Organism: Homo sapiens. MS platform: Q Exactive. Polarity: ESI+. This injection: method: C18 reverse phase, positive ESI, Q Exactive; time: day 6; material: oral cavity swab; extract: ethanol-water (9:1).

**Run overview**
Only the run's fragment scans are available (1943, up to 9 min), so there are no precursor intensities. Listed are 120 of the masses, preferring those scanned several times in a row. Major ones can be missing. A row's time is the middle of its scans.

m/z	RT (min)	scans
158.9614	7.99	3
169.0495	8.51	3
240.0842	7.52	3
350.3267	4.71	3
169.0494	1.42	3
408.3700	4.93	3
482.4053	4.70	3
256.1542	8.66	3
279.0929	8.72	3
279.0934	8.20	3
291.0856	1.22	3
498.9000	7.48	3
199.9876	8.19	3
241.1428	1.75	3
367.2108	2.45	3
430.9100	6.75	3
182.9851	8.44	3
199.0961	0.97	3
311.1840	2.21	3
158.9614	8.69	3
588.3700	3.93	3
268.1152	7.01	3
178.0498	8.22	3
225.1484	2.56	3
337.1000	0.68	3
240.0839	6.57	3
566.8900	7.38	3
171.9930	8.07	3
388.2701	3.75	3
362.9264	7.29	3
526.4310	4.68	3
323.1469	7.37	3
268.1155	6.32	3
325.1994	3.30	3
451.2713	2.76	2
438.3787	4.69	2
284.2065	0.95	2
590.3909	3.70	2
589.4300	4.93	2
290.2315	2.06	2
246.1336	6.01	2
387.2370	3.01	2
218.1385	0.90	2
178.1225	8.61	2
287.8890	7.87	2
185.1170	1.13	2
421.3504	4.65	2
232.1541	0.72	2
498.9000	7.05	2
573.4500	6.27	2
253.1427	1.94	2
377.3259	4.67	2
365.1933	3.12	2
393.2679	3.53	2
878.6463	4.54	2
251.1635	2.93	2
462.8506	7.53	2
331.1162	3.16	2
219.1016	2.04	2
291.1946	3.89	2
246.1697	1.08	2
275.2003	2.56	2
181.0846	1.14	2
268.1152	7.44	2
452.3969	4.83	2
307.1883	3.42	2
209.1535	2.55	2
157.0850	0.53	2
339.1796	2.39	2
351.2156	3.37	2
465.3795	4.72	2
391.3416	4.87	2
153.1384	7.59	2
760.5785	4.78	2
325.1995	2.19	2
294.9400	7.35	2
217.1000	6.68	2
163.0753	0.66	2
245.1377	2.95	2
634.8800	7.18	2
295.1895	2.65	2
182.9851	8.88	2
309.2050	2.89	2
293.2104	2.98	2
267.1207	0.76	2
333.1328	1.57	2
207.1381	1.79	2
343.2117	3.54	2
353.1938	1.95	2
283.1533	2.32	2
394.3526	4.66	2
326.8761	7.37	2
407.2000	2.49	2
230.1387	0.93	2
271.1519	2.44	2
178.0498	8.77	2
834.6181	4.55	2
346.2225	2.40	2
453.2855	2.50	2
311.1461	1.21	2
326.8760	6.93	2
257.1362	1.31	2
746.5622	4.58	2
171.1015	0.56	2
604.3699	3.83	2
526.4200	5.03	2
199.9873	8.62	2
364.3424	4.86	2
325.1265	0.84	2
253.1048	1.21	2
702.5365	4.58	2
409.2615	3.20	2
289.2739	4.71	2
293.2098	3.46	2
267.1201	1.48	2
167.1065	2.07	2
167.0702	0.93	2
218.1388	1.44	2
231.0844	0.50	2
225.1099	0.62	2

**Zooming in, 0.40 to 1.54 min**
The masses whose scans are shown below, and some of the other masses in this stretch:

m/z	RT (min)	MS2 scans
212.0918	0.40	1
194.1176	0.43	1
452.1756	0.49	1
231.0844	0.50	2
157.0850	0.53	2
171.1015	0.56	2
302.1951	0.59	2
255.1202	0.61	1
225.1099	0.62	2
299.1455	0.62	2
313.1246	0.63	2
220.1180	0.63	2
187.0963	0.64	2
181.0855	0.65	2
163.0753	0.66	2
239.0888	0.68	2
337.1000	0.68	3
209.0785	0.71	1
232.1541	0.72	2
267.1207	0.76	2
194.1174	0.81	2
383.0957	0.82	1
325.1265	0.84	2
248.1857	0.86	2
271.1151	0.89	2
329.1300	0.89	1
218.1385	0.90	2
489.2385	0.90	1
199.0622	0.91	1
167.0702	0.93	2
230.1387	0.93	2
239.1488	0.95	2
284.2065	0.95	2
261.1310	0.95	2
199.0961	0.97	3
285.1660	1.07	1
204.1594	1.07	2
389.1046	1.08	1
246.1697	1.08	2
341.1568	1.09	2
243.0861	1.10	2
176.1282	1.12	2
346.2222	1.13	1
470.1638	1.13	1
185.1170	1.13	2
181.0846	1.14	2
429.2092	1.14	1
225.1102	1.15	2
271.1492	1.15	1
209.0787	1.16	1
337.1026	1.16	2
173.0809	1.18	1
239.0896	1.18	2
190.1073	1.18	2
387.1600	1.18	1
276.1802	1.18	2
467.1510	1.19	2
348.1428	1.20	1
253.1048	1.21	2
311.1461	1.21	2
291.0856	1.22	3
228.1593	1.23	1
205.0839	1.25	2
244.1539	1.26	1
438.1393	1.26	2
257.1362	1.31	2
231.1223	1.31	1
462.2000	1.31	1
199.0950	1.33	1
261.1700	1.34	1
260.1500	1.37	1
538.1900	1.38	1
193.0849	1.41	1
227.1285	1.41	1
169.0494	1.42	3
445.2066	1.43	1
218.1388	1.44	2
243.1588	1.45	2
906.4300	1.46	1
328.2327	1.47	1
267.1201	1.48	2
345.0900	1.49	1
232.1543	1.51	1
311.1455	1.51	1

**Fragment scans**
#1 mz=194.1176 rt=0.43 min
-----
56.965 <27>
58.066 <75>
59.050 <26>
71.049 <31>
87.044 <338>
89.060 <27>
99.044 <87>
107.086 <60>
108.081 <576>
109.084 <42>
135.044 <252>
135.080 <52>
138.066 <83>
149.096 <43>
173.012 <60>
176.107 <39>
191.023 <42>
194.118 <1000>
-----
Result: The ion is C11H16NO2+.
Assigned peaks:
- 58.066 C3H8N+ (C8H8O2 lost)
- 59.050 C3H7O+ (C8H9NO lost)
- 71.049 C4H7O+ (C7H9NO lost)
- 87.044 C4H7O2+ (C7H9N lost)
- 99.044 C5H7O2+ (C6H9N lost)
- 107.086 C8H11+ (C3H5NO2 lost)
- 108.081 C7H10N+ (C4H6O2 lost)
- 135.044 C8H7O2+ (C3H9N lost)
- 149.096 C10H13O+ (CH3NO lost)
- 176.107 C11H14NO+ (H2O lost)
- 194.118 C11H16NO2+ (precursor)

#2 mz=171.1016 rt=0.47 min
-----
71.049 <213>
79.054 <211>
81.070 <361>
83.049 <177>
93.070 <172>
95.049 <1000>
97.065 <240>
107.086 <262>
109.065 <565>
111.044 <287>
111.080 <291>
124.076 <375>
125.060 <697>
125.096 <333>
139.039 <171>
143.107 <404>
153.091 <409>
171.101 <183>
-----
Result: The ion is C9H15O3+.
Assigned peaks:
- 71.049 C4H7O+ (C5H8O2 lost)
- 79.054 C6H7+ (C3H8O3 lost)
- 81.070 C6H9+ (C3H6O3 lost)
- 83.049 C5H7O+ (C4H8O2 lost)
- 93.070 C7H9+ (C2H6O3 lost)
- 95.049 C6H7O+ (C3H8O2 lost)
- 97.065 C6H9O+ (C3H6O2 lost)
- 107.086 C8H11+ (CH2O2 + H2O lost)
- 109.065 C7H9O+ (C2H6O2 lost)
- 111.044 C6H7O2+ (C3H8O lost)
- 111.080 C7H11O+ (C2H4O2 lost)
- 125.060 C7H9O2+ (C2H6O lost)
- 143.107 C8H15O2+ (CO lost)
- 153.091 C9H13O2+ (H2O lost)
- 171.101 C9H15O3+ (precursor)

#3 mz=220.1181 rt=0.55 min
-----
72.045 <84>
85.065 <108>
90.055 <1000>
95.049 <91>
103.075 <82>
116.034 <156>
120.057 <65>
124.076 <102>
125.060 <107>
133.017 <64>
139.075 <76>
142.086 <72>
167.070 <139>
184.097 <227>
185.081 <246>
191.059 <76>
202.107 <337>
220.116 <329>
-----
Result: The ion is C9H18NO5+.
Assigned peaks:
- 72.045 C3H6NO+ (C6H12O4 lost)
- 85.065 C5H9O+ (C4H9NO4 lost)
- 90.055 C3H8NO2+ (C6H10O3 lost)
- 95.049 C6H7O+
- 103.075 C5H11O2+ (C4H7NO3 lost)
- 116.034 C4H6NO3+ (C5H12O2 lost)
- 124.076 C7H10NO+
- 125.060 C7H9O2+
- 139.075 C8H11O2+
- 142.086 C7H12NO2+ (C2H6O3 lost)
- 167.070 C9H11O3+ (2 H2O + NH3 lost)
- 184.097 C9H14NO3+ (2 H2O lost)
- 185.081 C9H13O4+ (H2O + NH3 lost)
- 202.107 C9H16NO4+ (H2O lost)
- 220.116 C9H18NO5+ (precursor)

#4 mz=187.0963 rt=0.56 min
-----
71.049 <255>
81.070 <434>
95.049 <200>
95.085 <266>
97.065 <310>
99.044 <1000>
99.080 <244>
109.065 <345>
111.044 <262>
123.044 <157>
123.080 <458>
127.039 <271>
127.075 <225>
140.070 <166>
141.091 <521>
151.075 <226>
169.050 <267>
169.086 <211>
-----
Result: The ion is C9H15O4+.
Assigned peaks:
- 71.049 C4H7O+ (C5H8O3 lost)
- 81.070 C6H9+ (C3H6O4 lost)
- 95.049 C6H7O+ (C3H8O3 lost)
- 95.085 C7H11+ (C2H4O4 lost)
- 97.065 C6H9O+ (C3H6O3 lost)
- 99.044 C5H7O2+ (C4H8O2 lost)
- 99.080 C6H11O+ (C3H4O3 lost)
- 109.065 C7H9O+ (C2H6O3 lost)
- 111.044 C6H7O2+ (C3H8O2 lost)
- 123.044 C7H7O2+
- 127.039 C6H7O3+ (C3H8O lost)
- 127.075 C7H11O2+ (C2H4O2 lost)
- 141.091 C8H13O2+ (CH2O2 lost)
- 151.075 C9H11O2+ (2 H2O lost)
- 169.086 C9H13O3+ (H2O lost)

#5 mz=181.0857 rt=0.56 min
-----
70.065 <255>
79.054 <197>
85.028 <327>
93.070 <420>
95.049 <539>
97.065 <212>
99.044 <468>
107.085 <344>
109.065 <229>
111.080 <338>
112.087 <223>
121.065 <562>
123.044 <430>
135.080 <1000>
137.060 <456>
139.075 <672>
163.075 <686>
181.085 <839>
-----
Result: Level 4: C10H13O3+.
Assigned peaks:
- 79.054 C6H7+ (C4H6O3 lost)
- 85.028 C4H5O2+ (C6H8O lost)
- 93.070 C7H9+ (C3H4O3 lost)
- 95.049 C6H7O+ (C4H6O2 lost)
- 97.065 C6H9O+ (C4H4O2 lost)
- 99.044 C5H7O2+ (C5H6O lost)
- 107.085 C8H11+ (C2H2O3 lost)
- 109.065 C7H9O+ (C3H4O2 lost)
- 111.080 C7H11O+ (C3H2O2 lost)
- 121.065 C8H9O+ (C2H4O2 lost)
- 123.044 C7H7O2+ (C3H6O lost)
- 137.060 C8H9O2+ (C2H4O lost)
- 139.075 C8H11O2+ (C2H2O lost)
- 163.075 C10H11O2+ (H2O lost)
- 181.085 C10H13O3+ (precursor)

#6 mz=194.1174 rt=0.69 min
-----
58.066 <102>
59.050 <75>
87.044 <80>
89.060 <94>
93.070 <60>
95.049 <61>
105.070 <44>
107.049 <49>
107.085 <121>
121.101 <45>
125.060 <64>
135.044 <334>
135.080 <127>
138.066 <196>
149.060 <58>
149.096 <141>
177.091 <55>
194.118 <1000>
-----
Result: The ion is C11H16NO2+.
Assigned peaks:
- 58.066 C3H8N+ (C8H8O2 lost)
- 59.050 C3H7O+ (C8H9NO lost)
- 87.044 C4H7O2+ (C7H9N lost)
- 93.070 C7H9+ (C4H7NO2 lost)
- 95.049 C6H7O+ (C5H9NO lost)
- 105.070 C8H9+ (C3H7NO2 lost)
- 107.049 C7H7O+ (C4H9NO lost)
- 107.085 C8H11+ (C3H5NO2 lost)
- 125.060 C7H9O2+ (C4H7N lost)
- 135.044 C8H7O2+ (C3H9N lost)
- 149.060 C9H9O2+ (C2H7N lost)
- 149.096 C10H13O+ (CH3NO lost)
- 177.091 C11H13O2+ (NH3 lost)
- 194.118 C11H16NO2+ (precursor)

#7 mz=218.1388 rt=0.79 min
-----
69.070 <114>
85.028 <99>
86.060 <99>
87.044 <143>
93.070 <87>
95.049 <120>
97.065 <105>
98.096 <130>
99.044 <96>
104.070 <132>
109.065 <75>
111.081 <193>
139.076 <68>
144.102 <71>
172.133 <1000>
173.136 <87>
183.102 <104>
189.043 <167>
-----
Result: The ion is C10H20NO4+.
Assigned peaks:
- 69.070 C5H9+ (C5H11NO4 lost)
- 85.028 C4H5O2+ (C6H15NO2 lost)
- 86.060 C4H8NO+ (C6H12O3 lost)
- 87.044 C4H7O2+ (C6H13NO2 lost)
- 93.070 C7H9+
- 95.049 C6H7O+
- 97.065 C6H9O+ (C4H11NO3 lost)
- 98.096 C6H12N+ (C4H8O4 lost)
- 99.044 C5H7O2+ (C5H13NO2 lost)
- 104.070 C4H10NO2+ (C6H10O2 lost)
- 109.065 C7H9O+
- 111.081 C7H11O+ (C3H9NO3 lost)
- 139.076 C8H11O2+
- 144.102 C7H14NO2+ (C3H6O2 lost)
- 172.133 C9H18NO2+ (CH2O2 lost)
- 183.102 C10H15O3+ (H2O + NH3 lost)

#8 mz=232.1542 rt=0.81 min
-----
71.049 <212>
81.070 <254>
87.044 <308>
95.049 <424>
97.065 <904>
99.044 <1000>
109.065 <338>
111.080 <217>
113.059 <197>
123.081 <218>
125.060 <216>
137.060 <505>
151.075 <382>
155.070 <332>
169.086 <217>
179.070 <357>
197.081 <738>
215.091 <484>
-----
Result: Likely formula C11H18O4 ([M+NH4]+, ion C11H22NO4+).
Assigned peaks:
- 71.049 C4H7O+ (C7H15NO3 lost)
- 81.070 C6H9+ (C5H13NO4 lost)
- 87.044 C4H7O2+ (C7H15NO2 lost)
- 95.049 C6H7O+
- 97.065 C6H9O+ (C5H13NO3 lost)
- 99.044 C5H7O2+ (C6H15NO2 lost)
- 109.065 C7H9O+
- 111.080 C7H11O+ (C4H11NO3 lost)
- 113.059 C6H9O2+ (C5H13NO2 lost)
- 125.060 C7H9O2+
- 137.060 C8H9O2+
- 151.075 C9H11O2+
- 155.070 C8H11O3+
- 169.086 C9H13O3+

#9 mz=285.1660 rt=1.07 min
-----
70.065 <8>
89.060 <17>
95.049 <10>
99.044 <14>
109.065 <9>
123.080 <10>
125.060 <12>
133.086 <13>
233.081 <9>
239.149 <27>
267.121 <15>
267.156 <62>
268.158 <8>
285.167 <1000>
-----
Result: Neutral losses: H2O to 267.156. Tentative formulas, best first: C10H25N2O7+, score 0.76. The first would be C10H24N2O7 as [M+H]+. Assuming C10H25N2O7+: assigned product ions: 267.156 C10H23N2O6+, 133.086 C6H13O3+, 125.060 C7H9O2+, 109.065 C7H9O+, 99.044 C5H7O2+, 95.049 C6H7O+, 89.060 C4H9O2+, 70.065 C4H8N+. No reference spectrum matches.

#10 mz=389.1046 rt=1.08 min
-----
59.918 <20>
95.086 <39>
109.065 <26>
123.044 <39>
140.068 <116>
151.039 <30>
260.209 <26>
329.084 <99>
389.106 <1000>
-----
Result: Likely formula C14H22O11 ([M+Na]+, ion C14H22NaO11+). This ion alone may not settle the call.
Assigned peaks:
- 95.086 C7H11+
- 109.065 C7H9O+
- 123.044 C7H7O2+
- 151.039 C8H7O3+
- 329.084 C12H18NaO9+ (C2H4O2 lost)
- 389.106 C14H22NaO11+ (precursor)

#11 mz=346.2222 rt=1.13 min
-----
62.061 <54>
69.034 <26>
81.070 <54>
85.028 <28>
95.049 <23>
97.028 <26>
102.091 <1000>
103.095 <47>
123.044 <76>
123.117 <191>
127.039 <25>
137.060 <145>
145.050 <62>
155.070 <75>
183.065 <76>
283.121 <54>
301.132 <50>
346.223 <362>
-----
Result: Ion formula probably C17H32NO6+.
Assigned peaks:
- 62.061 C2H8NO+
- 81.070 C6H9+
- 102.091 C5H12NO+
- 123.044 C7H7O2+
- 123.117 C9H15+
- 137.060 C8H9O2+
- 145.050 C6H9O4+
- 155.070 C8H11O3+ (C9H21NO3 lost)
- 183.065 C9H11O4+
- 346.223 C17H32NO6+ (precursor)

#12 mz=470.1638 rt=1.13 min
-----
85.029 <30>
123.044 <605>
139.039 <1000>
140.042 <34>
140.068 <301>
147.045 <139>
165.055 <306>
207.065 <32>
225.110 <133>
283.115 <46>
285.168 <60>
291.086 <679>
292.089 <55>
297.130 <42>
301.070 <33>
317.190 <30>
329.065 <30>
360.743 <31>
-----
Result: Tentatively Catechin 7-O-glucopyranoside, OCC1OC(Oc2cc(O)c3c(c2)OC(c2ccc(O)c(O)c2)C(O)C3)C(O)C(O)C1O or a related isomer (C21H24O11, [M+NH4]+). This scan alone may not settle the call.
Chance of each structure for C21H24O11 [M+NH4]+:
- Catechin 7-O-glucopyranoside, OCC1OC(Oc2cc(O)c3c(c2)OC(c2ccc(O)c(O)c2)C(O)C3)C(O)C(O)C1O: 0.31
- Catechin 3-O-glucose, OCC1OC(OC2Cc3c(O)cc(O)cc3OC2c2ccc(O)c(O)c2)C(O)C(O)C1O: 0.09
- Catechin-5-O-glucoside, OCC1OC(Oc2cc(O)cc3c2CC(O)C(c2ccc(O)c(O)c2)O3)C(O)C(O)C1O: 0.08
- Catechin 3'-glucoside, OCC1OC(Oc2cc(C3Oc4cc(O)cc(O)c4CC3O)ccc2O)C(O)C(O)C1O: 0.03
- Catechin 4'-O-glucopyranoside, OCC1OC(Oc2ccc(C3Oc4cc(O)cc(O)c4CC3O)cc2O)C(O)C(O)C1O: 0.03
- other: 0.46
Assigned peaks:
- 123.044 C7H7O2+
- 139.039 C7H7O3+
- 147.045 C9H7O2+
- 165.055 C9H9O3+
- 285.168 C15H25O5+ (C6H3NO6 lost)
- 291.086 C15H15O6+ (C6H13NO5 lost)

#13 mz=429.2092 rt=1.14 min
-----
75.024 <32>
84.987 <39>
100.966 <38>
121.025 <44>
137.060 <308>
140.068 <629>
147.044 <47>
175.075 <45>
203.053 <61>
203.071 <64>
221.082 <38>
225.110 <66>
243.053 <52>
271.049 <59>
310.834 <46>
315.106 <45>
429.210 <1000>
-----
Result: Ion formula probably C19H34NaO9+.

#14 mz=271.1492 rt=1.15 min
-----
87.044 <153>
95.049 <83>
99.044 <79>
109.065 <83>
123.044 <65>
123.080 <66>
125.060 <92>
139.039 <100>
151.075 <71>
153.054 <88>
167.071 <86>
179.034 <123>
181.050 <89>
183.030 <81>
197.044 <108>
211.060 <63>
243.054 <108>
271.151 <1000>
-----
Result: Small ions: 87.044 C4H7O2+. Formula: undetermined. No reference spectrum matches.

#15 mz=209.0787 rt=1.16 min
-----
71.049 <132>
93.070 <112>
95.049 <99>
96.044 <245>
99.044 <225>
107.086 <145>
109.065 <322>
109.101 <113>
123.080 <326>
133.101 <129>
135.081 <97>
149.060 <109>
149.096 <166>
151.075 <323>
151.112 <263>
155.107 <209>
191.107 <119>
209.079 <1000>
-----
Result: Likely formula C9H14O4 ([M+Na]+, ion C9H14NaO4+). This ion alone may not settle the call.
Assigned peaks:
- 71.049 C4H7O+ (C5H7NaO3 lost)
- 93.070 C7H9+ (C2H5NaO4 lost)
- 95.049 C6H7O+ (C3H7NaO3 lost)
- 99.044 C5H7O2+ (C4H7NaO2 lost)
- 107.086 C8H11+ (CH3NaO4 lost)
- 109.065 C7H9O+ (C2H5NaO3 lost)
- 149.060 C9H9O2+
- 151.075 C9H11O2+
- 209.079 C9H14NaO4+ (precursor)

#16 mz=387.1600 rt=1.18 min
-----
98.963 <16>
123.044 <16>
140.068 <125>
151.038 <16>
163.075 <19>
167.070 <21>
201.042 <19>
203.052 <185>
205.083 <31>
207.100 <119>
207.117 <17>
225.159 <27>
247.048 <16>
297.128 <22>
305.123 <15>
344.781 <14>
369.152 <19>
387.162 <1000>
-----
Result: Likely formula C16H28O9 ([M+Na]+, ion C16H28NaO9+).
Assigned peaks:
- 123.044 C7H7O2+
- 151.038 C8H7O3+
- 163.075 C10H11O2+
- 167.070 C9H11O3+
- 203.052 C6H12NaO6+ (C10H16O3 lost)
- 205.083 C10H14NaO3+ (C6H14O6 lost)
- 207.100 C10H16NaO3+ (C6H12O6 lost)
- 207.117 C16H15+
- 305.123 C13H21O8+ (C3H7NaO lost)
- 369.152 C16H26NaO8+ (H2O lost)
- 387.162 C16H28NaO9+ (precursor)

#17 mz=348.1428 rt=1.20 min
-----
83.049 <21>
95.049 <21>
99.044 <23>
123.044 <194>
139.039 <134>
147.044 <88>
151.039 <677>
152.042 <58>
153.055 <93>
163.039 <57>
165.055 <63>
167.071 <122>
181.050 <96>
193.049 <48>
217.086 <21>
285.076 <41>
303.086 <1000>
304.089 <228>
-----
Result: Ion formula probably C18H22NO6+. This scan alone may not settle the call.
Assigned peaks:
- 123.044 C7H7O2+
- 139.039 C7H7O3+
- 147.044 C9H7O2+
- 151.039 C8H7O3+ (C10H15NO3 lost)
- 153.055 C8H9O3+ (C10H13NO3 lost)
- 163.039 C9H7O3+ (C9H15NO3 lost)
- 165.055 C9H9O3+ (C9H13NO3 lost)
- 167.071 C9H11O3+ (C9H11NO3 lost)
- 181.050 C9H9O4+ (C9H13NO2 lost)
- 193.049 C10H9O4+ (C8H13NO2 lost)
- 285.076 C16H13O5+
- 303.086 C16H15O6+ (C2H7N lost)

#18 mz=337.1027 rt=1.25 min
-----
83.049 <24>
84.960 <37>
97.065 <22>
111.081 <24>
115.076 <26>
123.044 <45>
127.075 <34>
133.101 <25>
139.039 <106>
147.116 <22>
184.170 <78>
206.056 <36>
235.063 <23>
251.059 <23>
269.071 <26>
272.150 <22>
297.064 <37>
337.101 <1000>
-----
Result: Small ions: 147.116 C11H15+, 133.101 C10H13+, 115.076 C6H11O2+, 111.081 C7H11O+, 83.049 C5H7O+. Formula: undetermined. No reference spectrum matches.

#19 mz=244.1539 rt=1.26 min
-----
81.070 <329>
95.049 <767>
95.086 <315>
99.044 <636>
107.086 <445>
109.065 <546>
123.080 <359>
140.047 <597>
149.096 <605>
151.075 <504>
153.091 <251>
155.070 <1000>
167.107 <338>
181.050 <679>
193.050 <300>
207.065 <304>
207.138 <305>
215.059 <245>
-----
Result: Ion formula probably C12H22NO4+.
Assigned peaks:
- 81.070 C6H9+ (C6H13NO4 lost)
- 95.049 C6H7O+ (C6H15NO3 lost)
- 95.086 C7H11+ (C5H11NO4 lost)
- 99.044 C5H7O2+ (C7H15NO2 lost)
- 107.086 C8H11+ (C4H11NO4 lost)
- 109.065 C7H9O+ (C5H13NO3 lost)
- 140.047 C7H8O3+•
- 149.096 C10H13O+
- 151.075 C9H11O2+
- 153.091 C9H13O2+ (C3H9NO2 lost)
- 155.070 C8H11O3+ (C4H11NO lost)
- 167.107 C10H15O2+ (C2H7NO2 lost)

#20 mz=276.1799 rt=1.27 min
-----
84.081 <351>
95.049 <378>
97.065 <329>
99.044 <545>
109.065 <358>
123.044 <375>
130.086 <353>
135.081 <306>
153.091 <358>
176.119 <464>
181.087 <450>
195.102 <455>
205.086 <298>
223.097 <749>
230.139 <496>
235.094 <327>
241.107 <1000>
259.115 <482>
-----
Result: Ion formula probably C13H26NO5+. This ion alone may not settle the call.
Assigned peaks:
- 84.081 C5H10N+ (C8H16O5 lost)
- 95.049 C6H7O+
- 97.065 C6H9O+ (C7H17NO4 lost)
- 99.044 C5H7O2+ (C8H19NO3 lost)
- 109.065 C7H9O+
- 123.044 C7H7O2+
- 130.086 C6H12NO2+ (C7H14O3 lost)
- 176.119 C12H16O+•
- 181.087 C10H13O3+
- 195.102 C11H15O3+
- 230.139 C11H20NO4+ (C2H6O lost)

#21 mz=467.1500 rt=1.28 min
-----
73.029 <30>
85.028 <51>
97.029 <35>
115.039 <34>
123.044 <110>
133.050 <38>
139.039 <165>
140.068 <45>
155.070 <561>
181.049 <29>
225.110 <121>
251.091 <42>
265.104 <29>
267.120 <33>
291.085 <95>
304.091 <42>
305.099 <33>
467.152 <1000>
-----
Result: Ion formula probably C20H28NaO11+. This scan alone may not settle the call.
Chance of each structure for C20H28O11 [M+Na]+:
- C=CC1C(OC2OC(CO)C(O)C(O)C2O)OC=C(C(=O)OC)C1C=CCC(=O)OC: 0.13
- other: 0.87
Assigned peaks:
- 73.029 C3H5O2+
- 85.028 C4H5O2+
- 97.029 C5H5O2+
- 115.039 C5H7O3+
- 123.044 C7H7O2+
- 133.050 C5H9O4+
- 139.039 C7H7O3+
- 155.070 C8H11O3+
- 181.049 C9H9O4+
- 225.110 C10H18NaO4+
- 251.091 C13H15O5+
- 265.104 C12H18NaO5+
- 267.120 C12H20NaO5+
- 305.099 C14H18NaO6+ (C6H10O5 lost)
- 467.152 C20H28NaO11+ (precursor)

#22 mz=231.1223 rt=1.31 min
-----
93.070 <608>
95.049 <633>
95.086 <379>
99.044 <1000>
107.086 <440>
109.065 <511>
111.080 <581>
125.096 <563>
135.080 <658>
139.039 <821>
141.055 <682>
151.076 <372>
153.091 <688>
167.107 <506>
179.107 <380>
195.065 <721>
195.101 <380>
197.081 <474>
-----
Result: Likely formula C11H18O5 ([M+H]+, ion C11H19O5+). This scan alone may not settle the call.
Assigned peaks:
- 93.070 C7H9+ (C4H10O5 lost)
- 95.049 C6H7O+ (C5H12O4 lost)
- 95.086 C7H11+ (C4H8O5 lost)
- 99.044 C5H7O2+ (C6H12O3 lost)
- 107.086 C8H11+ (C3H8O5 lost)
- 109.065 C7H9O+ (C4H10O4 lost)
- 111.080 C7H11O+ (C4H8O4 lost)
- 141.055 C7H9O3+ (C4H10O2 lost)
- 151.076 C9H11O2+
- 153.091 C9H13O2+ (C2H6O3 lost)
- 167.107 C10H15O2+ (CH2O2 + H2O lost)
- 195.101 C11H15O3+ (2 H2O lost)
- 197.081 C10H13O4+

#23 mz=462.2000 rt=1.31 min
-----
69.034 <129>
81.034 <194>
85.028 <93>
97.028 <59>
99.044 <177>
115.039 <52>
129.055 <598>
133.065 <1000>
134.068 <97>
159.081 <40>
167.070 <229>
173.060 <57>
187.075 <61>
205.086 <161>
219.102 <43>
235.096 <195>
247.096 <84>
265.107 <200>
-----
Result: Likely formula C20H28O11 ([M+NH4]+, ion C20H32NO11+).
Assigned peaks:
- 69.034 C4H5O+
- 81.034 C5H5O+
- 85.028 C4H5O2+
- 97.028 C5H5O2+
- 99.044 C5H7O2+
- 115.039 C5H7O3+
- 129.055 C6H9O3+
- 133.065 C9H9O+
- 159.081 C11H11O+
- 167.070 C9H11O3+
- 173.060 C11H9O2+
- 187.075 C12H11O2+
- 205.086 C12H13O3+
- 219.102 C13H15O3+
- 235.096 C13H15O4+
- 247.096 C14H15O4+
- 265.107 C14H17O5+ (C6H15NO6 lost)

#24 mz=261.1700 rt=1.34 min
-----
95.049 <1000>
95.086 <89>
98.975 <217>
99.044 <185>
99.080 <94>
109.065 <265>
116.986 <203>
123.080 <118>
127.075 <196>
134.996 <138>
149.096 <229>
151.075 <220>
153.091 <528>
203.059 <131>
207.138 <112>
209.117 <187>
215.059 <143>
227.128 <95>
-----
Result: Ion formula probably C13H25O5+.
Assigned peaks:
- 95.049 C6H7O+
- 95.086 C7H11+ (C6H14O5 lost)
- 99.044 C5H7O2+ (C8H18O3 lost)
- 99.080 C6H11O+ (C7H14O4 lost)
- 109.065 C7H9O+
- 127.075 C7H11O2+ (C6H14O3 lost)
- 149.096 C10H13O+
- 207.138 C13H19O2+ (3 H2O lost)
- 209.117 C12H17O3+
- 227.128 C12H19O4+

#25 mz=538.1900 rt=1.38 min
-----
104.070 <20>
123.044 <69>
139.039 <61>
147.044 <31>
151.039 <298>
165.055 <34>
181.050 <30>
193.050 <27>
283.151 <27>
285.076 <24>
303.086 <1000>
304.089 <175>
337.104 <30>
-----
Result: Tentative formulas, best first: C23H33NNaO12+, score 0.15. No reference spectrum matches.

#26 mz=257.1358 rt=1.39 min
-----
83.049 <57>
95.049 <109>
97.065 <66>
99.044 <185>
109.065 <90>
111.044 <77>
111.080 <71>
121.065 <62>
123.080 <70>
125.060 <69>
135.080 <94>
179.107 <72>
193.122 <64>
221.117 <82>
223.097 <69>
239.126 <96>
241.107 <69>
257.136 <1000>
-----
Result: Ion formula probably C11H22NaO5+. This scan alone may not settle the call.
Assigned peaks:
- 83.049 C5H7O+
- 95.049 C6H7O+
- 97.065 C6H9O+
- 99.044 C5H7O2+
- 109.065 C7H9O+
- 111.044 C6H7O2+
- 111.080 C7H11O+
- 121.065 C8H9O+
- 125.060 C7H9O2+
- 179.107 C11H15O2+
- 239.126 C11H20NaO4+ (H2O lost)
- 257.136 C11H22NaO5+ (precursor)

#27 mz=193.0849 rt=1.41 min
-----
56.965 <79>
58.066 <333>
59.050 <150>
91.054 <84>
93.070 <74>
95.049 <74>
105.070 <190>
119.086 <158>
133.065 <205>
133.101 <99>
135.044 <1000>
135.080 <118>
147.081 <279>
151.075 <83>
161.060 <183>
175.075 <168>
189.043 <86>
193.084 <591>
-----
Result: Neutral losses: H2O to 175.075, CH4O to 161.060, CH2O2 to 147.081, C2H4O2 to 133.065. Small ions: 133.101 C10H13+, 119.086 C9H11+, 105.070 C8H9+, 93.070 C7H9+, 91.054 C7H7+, 59.050 C3H7O+, 58.066 C3H8N+. Formula: undetermined. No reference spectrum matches.

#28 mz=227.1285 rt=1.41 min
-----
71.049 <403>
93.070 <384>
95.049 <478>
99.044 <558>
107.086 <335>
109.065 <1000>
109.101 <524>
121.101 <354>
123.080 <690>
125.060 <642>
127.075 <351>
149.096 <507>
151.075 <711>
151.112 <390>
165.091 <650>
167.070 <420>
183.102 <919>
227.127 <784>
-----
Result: The ion is C12H19O4+. This scan alone may not settle the call.
Assigned peaks:
- 71.049 C4H7O+ (C8H12O3 lost)
- 93.070 C7H9+ (C5H10O4 lost)
- 95.049 C6H7O+ (C6H12O3 lost)
- 99.044 C5H7O2+ (C7H12O2 lost)
- 107.086 C8H11+ (C4H8O4 lost)
- 109.065 C7H9O+ (C5H10O3 lost)
- 109.101 C8H13+ (C4H6O4 lost)
- 125.060 C7H9O2+ (C5H10O2 lost)
- 127.075 C7H11O2+ (C5H8O2 lost)
- 149.096 C10H13O+ (C2H6O3 lost)
- 151.075 C9H11O2+ (C3H8O2 lost)
- 151.112 C10H15O+ (C2H4O3 lost)
- 165.091 C10H13O2+ (C2H6O2 lost)
- 167.070 C9H11O3+ (C3H8O lost)
- 183.102 C10H15O3+ (C2H4O lost)
- 227.127 C12H19O4+ (precursor)

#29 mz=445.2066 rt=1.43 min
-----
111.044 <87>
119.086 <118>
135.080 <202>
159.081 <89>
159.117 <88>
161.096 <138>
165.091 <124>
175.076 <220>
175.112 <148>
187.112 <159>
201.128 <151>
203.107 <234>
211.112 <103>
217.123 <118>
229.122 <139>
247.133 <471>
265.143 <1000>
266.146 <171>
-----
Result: Level 3: C21H32O10 | [M+H]+ | C1C(OC2OC(CO)C(O)C(O)C2O)CC2(C)COC1(C)C2(O)C=CC(C)=CC(=O)O or isomer.
Assigned peaks:
- 111.044 C6H7O2+
- 119.086 C9H11+
- 159.081 C11H11O+
- 159.117 C12H15+
- 161.096 C11H13O+
- 175.076 C11H11O2+
- 187.112 C13H15O+
- 201.128 C14H17O+
- 211.112 C15H15O+
- 217.123 C14H17O2+
- 229.122 C15H17O2+
- 247.133 C15H19O3+ (C6H14O7 lost)
- 265.143 C15H21O4+ (C6H12O6 lost)

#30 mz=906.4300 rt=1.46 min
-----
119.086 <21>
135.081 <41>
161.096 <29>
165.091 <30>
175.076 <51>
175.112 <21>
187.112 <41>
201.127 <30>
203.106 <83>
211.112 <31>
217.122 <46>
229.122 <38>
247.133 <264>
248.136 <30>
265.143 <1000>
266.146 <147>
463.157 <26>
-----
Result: Comes out with scan 29, and the two masses fit one molecule, C21H32O10, as [M+H]+ there and [2M+NH4]+ here. Without that clue: Tentatively dihydrophaseic acid 4-O-glucoside, CC(C=CC1(O)C2(C)COC1(C)CC(OC1OC(CO)C(O)C(O)C1O)C2)=CC(=O)O or a related isomer (C21H32O10, [2M+NH4]+). This ion alone may not settle the call.
Assigned peaks:
- 175.076 C11H11O2+
- 187.112 C13H15O+
- 203.106 C13H15O2+
- 217.122 C14H17O2+
- 247.133 C15H19O3+
- 265.143 C15H21O4+

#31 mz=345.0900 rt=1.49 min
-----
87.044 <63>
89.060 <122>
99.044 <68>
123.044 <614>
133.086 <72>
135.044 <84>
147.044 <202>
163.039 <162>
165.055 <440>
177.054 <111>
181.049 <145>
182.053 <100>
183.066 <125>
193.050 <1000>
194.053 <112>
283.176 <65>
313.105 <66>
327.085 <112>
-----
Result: Small ions: 89.060 C4H9O2+, 87.044 C4H7O2+. Formula: undetermined. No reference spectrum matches.

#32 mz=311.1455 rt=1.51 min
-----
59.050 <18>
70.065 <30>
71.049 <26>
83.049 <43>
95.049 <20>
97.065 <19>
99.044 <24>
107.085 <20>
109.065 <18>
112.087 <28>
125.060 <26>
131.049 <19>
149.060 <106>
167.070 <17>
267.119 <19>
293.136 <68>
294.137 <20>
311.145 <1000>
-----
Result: Neutral losses: H2O to 293.136. Small ions: 125.060 C7H9O2+, 107.085 C8H11+, 70.065 C4H8N+, 59.050 C3H7O+. Commonly read as 70.065 (proline immonium), though other structures fit. Tentative formulas, best first: C11H23N2O8+, score 0.26. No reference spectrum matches.

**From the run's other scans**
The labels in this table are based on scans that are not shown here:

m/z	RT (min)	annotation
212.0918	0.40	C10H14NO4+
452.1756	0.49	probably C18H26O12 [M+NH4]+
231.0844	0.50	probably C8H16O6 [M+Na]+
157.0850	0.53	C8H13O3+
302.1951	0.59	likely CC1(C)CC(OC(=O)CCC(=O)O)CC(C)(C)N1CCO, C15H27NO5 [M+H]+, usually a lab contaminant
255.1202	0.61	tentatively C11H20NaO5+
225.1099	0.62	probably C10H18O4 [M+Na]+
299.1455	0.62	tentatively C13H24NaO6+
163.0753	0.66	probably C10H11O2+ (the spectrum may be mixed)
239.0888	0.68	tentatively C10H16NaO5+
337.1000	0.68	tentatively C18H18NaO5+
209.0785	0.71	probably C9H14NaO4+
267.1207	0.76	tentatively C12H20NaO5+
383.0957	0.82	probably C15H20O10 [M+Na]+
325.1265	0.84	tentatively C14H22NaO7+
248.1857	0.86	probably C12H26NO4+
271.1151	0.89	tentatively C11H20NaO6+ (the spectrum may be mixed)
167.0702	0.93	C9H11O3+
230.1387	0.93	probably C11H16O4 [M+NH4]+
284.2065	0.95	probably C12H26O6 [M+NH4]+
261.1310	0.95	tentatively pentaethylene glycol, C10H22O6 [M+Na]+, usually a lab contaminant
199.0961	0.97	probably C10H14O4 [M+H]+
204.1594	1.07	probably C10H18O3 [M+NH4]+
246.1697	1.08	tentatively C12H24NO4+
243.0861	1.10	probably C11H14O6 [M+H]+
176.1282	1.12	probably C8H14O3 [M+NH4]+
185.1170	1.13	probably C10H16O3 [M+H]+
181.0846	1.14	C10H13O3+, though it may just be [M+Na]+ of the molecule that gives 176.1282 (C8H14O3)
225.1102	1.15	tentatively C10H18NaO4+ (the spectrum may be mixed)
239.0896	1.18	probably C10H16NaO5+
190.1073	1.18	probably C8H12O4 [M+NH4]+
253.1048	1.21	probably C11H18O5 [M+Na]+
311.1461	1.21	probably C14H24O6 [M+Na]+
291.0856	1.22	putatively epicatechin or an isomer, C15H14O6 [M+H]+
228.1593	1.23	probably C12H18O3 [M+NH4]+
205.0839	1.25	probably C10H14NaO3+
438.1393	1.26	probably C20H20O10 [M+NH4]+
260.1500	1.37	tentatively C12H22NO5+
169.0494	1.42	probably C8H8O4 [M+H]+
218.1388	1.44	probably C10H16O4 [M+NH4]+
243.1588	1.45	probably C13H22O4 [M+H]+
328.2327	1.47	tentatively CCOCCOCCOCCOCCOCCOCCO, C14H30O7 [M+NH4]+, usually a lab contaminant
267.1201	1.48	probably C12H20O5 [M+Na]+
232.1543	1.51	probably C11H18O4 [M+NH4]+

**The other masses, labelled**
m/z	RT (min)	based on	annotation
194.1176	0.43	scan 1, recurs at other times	C11H16NO2+ (perhaps background, or a peak's tail)
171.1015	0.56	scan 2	C9H15O3+
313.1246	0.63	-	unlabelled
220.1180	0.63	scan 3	C9H18NO5+
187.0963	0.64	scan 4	C9H15O4+
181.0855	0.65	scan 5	C10H13O3+
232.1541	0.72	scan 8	probably C11H18O4 [M+NH4]+
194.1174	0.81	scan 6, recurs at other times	C11H16NO2+ (perhaps background, or a peak's tail)
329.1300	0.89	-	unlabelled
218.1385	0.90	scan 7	C10H20NO4+
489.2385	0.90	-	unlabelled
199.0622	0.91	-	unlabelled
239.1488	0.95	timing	probably [M+H]+ of the molecule that gives 261.1310 (tentatively pentaethylene glycol), usually a lab contaminant
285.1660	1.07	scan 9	unlabelled
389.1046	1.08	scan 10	probably C14H22O11 [M+Na]+
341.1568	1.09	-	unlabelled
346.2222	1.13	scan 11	tentatively C17H32NO6+
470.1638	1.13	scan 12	tentatively Catechin 7-O-glucopyranoside or an isomer, C21H24O11 [M+NH4]+
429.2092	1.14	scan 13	tentatively C19H34NaO9+
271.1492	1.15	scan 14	unlabelled
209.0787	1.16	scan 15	probably C9H14O4 [M+Na]+
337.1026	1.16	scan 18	unlabelled
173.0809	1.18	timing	probably [M+H]+ of the molecule that gives 190.1073 (C8H12O4)
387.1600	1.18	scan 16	probably C16H28O9 [M+Na]+
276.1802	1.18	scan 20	tentatively C13H26NO5+
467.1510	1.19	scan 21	tentatively C20H28NaO11+
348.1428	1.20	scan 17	tentatively C18H22NO6+
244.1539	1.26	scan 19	tentatively C12H22NO4+
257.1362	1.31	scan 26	tentatively C11H22NaO5+
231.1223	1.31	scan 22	probably C11H18O5 [M+H]+
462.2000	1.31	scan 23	probably C20H28O11 [M+NH4]+
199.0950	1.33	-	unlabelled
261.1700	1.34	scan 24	tentatively C13H25O5+
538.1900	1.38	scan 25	unlabelled
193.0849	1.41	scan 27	unlabelled
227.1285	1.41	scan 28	probably C12H19O4+
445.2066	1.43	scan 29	tentatively CC(C=CC1(O)C2(C)COC1(C)CC(OC1OC(CO)C(O)C(O)C1O)C2)=CC(=O)O or an isomer, C21H32O10 [M+H]+
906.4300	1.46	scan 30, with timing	tentatively dihydrophaseic acid 4-O-glucoside or an isomer, C21H32O10 [2M+NH4]+, though it may just be [2M+NH4]+ of the molecule that gives 445.2066 (C21H32O10)
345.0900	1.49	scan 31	unlabelled
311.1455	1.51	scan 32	unlabelled

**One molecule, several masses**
- At 0.95 min, 2 masses probably come from one molecule, tentatively pentaethylene glycol (C10H22O6), usually a lab contaminant: 261.1310 [M+Na]+ and 239.1488 [M+H]+.
- At 1.18 min, 2 masses probably come from one molecule, C8H12O4: 190.1073 [M+NH4]+ and 173.0809 [M+H]+.